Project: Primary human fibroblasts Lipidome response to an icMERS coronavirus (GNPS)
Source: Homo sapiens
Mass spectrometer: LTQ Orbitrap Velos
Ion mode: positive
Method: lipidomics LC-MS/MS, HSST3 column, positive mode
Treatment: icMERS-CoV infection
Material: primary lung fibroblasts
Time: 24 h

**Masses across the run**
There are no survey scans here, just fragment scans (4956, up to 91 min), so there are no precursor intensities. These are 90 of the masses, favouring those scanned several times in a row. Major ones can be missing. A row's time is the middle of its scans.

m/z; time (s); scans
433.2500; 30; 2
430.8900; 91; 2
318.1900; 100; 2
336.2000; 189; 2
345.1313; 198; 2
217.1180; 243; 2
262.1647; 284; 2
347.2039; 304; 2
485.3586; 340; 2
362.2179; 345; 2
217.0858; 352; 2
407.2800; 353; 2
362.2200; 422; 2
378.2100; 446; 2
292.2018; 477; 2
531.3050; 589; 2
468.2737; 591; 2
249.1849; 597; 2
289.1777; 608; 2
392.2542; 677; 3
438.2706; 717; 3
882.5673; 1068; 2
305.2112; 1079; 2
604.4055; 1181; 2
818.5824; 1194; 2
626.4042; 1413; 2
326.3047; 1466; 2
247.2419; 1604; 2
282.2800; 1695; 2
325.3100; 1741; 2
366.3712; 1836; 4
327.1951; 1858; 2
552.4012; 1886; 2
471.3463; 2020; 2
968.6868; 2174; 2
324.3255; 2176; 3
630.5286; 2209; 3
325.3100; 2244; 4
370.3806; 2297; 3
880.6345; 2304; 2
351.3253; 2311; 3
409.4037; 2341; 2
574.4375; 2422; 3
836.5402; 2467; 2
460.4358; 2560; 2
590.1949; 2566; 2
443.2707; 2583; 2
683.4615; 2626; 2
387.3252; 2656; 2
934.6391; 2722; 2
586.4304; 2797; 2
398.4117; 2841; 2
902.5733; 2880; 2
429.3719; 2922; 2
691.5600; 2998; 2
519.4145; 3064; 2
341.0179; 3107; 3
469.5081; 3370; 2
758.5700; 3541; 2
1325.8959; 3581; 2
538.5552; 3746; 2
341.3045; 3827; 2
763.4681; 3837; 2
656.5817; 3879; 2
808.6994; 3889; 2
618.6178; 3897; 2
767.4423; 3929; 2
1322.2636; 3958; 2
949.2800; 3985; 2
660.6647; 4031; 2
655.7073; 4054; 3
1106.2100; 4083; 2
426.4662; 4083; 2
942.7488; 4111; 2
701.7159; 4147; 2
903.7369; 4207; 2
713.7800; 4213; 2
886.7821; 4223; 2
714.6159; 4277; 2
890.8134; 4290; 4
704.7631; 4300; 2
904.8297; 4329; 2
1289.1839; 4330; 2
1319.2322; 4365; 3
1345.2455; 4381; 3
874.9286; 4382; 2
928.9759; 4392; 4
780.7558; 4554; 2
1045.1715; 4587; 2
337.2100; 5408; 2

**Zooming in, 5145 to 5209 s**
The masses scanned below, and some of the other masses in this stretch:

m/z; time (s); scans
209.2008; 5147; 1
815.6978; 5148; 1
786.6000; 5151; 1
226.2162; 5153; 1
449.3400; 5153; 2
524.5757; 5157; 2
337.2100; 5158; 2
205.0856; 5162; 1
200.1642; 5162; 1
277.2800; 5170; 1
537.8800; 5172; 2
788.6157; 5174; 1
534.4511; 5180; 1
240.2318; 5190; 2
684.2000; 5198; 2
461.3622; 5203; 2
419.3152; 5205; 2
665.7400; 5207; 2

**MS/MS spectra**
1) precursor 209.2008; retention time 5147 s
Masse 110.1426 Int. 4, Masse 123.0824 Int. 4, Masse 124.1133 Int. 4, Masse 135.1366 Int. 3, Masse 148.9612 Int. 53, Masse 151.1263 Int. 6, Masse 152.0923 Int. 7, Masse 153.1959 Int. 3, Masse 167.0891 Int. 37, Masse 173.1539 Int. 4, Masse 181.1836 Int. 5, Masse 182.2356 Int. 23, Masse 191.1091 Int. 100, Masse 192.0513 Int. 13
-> Ion formula C13H25N2+; adduct and structure open. A better scan would help confirm this. Some main peaks are unassigned, so the spectrum may be mixed.

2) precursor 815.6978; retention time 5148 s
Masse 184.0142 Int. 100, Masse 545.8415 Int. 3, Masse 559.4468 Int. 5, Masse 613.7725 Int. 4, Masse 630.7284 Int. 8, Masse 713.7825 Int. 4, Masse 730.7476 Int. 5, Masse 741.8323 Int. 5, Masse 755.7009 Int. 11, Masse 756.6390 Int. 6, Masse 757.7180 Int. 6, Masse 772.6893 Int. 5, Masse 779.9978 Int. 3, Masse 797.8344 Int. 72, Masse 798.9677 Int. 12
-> Tentative composition C47H96N2O6P+.
Assigned peaks: 184.0142 = C7H7NO3P+; 559.4468 = C32H64O5P+; 772.6893 = C46H95NO5P+ loss of HNCO

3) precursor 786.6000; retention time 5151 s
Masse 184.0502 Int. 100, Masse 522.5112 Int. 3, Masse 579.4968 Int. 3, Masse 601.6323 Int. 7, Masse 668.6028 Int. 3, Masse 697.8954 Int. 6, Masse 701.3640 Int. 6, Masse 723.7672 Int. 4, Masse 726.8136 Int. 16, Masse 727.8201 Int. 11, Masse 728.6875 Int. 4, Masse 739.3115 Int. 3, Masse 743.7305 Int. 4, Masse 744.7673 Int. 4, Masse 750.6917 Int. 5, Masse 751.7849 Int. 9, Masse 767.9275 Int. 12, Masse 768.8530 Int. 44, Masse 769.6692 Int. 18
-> Tentative composition C44H85NO8P+.

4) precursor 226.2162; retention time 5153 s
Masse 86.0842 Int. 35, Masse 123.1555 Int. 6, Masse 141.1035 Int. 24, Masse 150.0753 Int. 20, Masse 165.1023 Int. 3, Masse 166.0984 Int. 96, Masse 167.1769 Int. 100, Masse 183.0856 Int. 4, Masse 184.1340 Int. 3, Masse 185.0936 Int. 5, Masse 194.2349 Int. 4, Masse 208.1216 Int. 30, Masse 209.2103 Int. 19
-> Tentative composition C14H28NO+. A better scan would help confirm this. Some main peaks are unassigned, so the spectrum may be mixed.

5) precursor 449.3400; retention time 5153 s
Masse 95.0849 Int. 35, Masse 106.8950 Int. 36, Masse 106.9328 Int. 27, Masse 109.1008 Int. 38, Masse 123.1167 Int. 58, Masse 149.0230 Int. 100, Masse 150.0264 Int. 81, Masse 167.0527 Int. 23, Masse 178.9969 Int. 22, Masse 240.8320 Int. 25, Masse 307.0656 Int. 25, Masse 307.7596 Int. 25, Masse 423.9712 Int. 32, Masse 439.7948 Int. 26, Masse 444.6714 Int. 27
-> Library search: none. No confident formula. Small ions: 123.1167 C9H15+, 109.1008 C8H13+, 95.0849 C7H11+.

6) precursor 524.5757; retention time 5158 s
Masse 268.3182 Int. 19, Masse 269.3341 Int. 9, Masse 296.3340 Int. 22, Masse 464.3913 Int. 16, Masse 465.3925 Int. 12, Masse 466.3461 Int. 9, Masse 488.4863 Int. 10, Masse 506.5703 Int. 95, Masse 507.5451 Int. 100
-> Tentative composition C35H74NO+.

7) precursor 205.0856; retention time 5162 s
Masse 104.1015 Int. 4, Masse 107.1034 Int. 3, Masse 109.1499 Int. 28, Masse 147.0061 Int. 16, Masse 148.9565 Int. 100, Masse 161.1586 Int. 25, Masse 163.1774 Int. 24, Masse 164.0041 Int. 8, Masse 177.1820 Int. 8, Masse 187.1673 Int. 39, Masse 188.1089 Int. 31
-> Tentative composition C12H13O3+. A better scan would help confirm this. Some main peaks are unassigned, so the spectrum may be mixed.

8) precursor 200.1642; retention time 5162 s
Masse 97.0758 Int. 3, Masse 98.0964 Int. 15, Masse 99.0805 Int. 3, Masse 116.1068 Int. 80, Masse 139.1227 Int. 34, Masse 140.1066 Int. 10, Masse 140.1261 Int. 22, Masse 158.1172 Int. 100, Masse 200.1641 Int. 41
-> C11H22NO2+; most likely C11H21NO2 as [M+H]+. No structure assigned.
Assigned peaks: 98.0964 = C6H12N+ loss of C5H10O2; 116.1068 = C6H14NO+ loss of C5H8O; 140.1066 = C8H14NO+ loss of C3H8O; 158.1172 = C8H16NO2+ loss of C3H6; 200.1641 = precursor

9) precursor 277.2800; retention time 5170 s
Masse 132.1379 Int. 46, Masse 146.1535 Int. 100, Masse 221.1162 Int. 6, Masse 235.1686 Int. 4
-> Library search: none. No confident formula.

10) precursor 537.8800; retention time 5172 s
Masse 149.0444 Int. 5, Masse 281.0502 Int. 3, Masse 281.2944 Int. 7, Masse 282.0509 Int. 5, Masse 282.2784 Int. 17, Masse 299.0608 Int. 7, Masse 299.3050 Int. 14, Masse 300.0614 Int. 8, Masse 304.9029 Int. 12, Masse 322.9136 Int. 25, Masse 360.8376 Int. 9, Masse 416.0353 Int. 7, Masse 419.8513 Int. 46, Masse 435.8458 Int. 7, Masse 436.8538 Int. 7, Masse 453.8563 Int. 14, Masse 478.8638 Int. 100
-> Likely inorganic or metal-containing ion.

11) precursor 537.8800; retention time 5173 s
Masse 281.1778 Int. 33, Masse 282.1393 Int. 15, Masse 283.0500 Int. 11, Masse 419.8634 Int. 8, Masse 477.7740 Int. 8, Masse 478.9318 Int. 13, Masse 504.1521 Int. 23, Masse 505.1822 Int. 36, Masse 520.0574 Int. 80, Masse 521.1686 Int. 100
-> Likely inorganic or metal-containing ion. A better scan would help confirm this.

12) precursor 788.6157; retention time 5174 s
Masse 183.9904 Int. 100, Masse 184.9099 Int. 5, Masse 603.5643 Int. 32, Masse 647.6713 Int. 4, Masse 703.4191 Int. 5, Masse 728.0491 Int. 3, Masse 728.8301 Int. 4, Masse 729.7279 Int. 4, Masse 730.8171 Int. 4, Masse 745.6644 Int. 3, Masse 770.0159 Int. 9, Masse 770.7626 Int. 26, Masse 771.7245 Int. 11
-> Tentative composition C44H87NO8P+. A better scan would help confirm this.

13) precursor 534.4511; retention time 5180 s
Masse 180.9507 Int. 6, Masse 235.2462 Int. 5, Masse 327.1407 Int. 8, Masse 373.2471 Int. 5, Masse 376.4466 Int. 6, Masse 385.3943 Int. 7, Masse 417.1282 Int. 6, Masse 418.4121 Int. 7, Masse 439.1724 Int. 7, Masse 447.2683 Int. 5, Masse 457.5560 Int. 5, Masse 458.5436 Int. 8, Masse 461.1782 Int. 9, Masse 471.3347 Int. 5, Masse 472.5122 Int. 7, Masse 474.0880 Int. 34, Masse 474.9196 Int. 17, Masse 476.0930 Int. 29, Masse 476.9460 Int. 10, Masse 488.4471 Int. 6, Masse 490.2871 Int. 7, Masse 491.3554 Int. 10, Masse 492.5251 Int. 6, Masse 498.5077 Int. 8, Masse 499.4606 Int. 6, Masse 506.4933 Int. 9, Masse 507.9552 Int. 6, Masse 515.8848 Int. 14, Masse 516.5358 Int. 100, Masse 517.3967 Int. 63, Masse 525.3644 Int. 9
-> Tentative composition C33H60NO4+. A better scan would help confirm this.

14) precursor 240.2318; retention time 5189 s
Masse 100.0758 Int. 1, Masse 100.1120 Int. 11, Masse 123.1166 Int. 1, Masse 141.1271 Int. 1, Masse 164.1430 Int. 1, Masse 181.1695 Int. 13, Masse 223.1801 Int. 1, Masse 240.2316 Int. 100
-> Tentative composition C15H30NO+.

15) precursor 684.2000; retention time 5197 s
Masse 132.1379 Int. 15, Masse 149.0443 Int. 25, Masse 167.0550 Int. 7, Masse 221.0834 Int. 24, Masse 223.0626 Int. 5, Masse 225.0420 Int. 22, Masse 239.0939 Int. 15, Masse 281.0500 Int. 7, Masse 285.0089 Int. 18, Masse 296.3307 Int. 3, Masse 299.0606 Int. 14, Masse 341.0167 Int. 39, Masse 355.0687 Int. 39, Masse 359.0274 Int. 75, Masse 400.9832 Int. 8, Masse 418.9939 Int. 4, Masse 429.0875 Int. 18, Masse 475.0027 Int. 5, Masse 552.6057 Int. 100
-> Likely siloxane background ion.

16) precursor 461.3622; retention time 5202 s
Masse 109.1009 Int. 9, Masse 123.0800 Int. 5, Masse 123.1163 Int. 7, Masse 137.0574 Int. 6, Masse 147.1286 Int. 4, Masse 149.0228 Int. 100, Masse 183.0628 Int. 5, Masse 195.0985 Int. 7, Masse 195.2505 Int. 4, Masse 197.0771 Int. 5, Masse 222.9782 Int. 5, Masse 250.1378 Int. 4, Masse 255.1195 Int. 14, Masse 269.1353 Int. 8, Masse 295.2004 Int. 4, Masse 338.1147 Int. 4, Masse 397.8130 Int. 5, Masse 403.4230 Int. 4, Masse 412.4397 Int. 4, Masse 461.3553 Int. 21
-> Tentative composition C29H49O4+. A better scan would help confirm this.
Assigned peaks: 109.1009 = C8H13+; 123.0800 = C8H11O+; 123.1163 = C9H15+; 149.0228 = C8H5O3+
Chance of each structure for C29H48O4 [M+H]+: 1-O-decyl 2-O-undecyl benzene-1,2-dicarboxylate, CCCCCCCCCCCOC(=O)c1ccccc1C(=O)OCCCCCCCCCC, p=0.14; 1-O-decyl 2-O-(9-methyldecyl) benzene-1,2-dicarboxylate, CCCCCCCCCCOC(=O)c1ccccc1C(=O)OCCCCCCCCC(C)C, p=0.06; 2-O-(8-methylnonyl) 1-O-undecyl benzene-1,2-dicarboxylate, CCCCCCCCCCCOC(=O)c1ccccc1C(=O)OCCCCCCCC(C)C, p=0.04; something else, p=0.76

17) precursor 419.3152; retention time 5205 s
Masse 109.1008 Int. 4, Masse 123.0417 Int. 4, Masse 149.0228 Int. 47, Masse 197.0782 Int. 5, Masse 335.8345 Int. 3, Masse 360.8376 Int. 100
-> C26H43O4+; most likely C26H42O4 as [M+H]+. No structure assigned. Some main peaks are unassigned, so the spectrum may be mixed.

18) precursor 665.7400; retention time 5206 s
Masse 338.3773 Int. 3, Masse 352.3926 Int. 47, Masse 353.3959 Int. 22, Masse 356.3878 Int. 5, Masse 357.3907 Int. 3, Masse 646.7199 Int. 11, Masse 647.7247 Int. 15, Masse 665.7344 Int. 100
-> Likely inorganic or metal-containing ion. A better scan would help confirm this.

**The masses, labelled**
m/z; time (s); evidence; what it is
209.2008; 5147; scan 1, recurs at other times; probably C13H25N2+ (the spectrum may be mixed) (perhaps background, or a peak's tail)
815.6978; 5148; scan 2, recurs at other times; tentatively C47H96N2O6P+ (perhaps background, or a peak's tail)
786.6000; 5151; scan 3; tentatively C44H85NO8P+
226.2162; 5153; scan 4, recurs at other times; tentatively C14H28NO+ (the spectrum may be mixed) (perhaps background, or a peak's tail)
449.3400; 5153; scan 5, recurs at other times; not assigned (perhaps background, or a peak's tail)
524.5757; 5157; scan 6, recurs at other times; tentatively C35H74NO+ (perhaps background, or a peak's tail)
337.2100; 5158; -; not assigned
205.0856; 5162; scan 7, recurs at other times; tentatively C12H13O3+ (the spectrum may be mixed) (perhaps background, or a peak's tail)
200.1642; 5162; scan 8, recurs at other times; probably C11H21NO2 [M+H]+ (perhaps background, or a peak's tail)
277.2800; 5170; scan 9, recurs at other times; not assigned (perhaps background, or a peak's tail)
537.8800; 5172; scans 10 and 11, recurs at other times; probably an inorganic or metal-containing ion (perhaps background, or a peak's tail)
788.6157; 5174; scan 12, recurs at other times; tentatively C44H87NO8P+ (perhaps background, or a peak's tail)
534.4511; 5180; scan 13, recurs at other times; tentatively C33H60NO4+ (perhaps background, or a peak's tail)
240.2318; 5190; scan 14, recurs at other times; tentatively C15H30NO+ (perhaps background, or a peak's tail)
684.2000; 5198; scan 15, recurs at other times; probably a siloxane background ion (perhaps background, or a peak's tail)
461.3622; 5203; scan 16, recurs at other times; tentatively C29H49O4+ (perhaps background, or a peak's tail)
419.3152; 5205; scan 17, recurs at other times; probably C26H42O4 [M+H]+ (the spectrum may be mixed) (perhaps background, or a peak's tail)
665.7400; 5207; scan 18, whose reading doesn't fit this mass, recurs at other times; not assigned (perhaps background, or a peak's tail)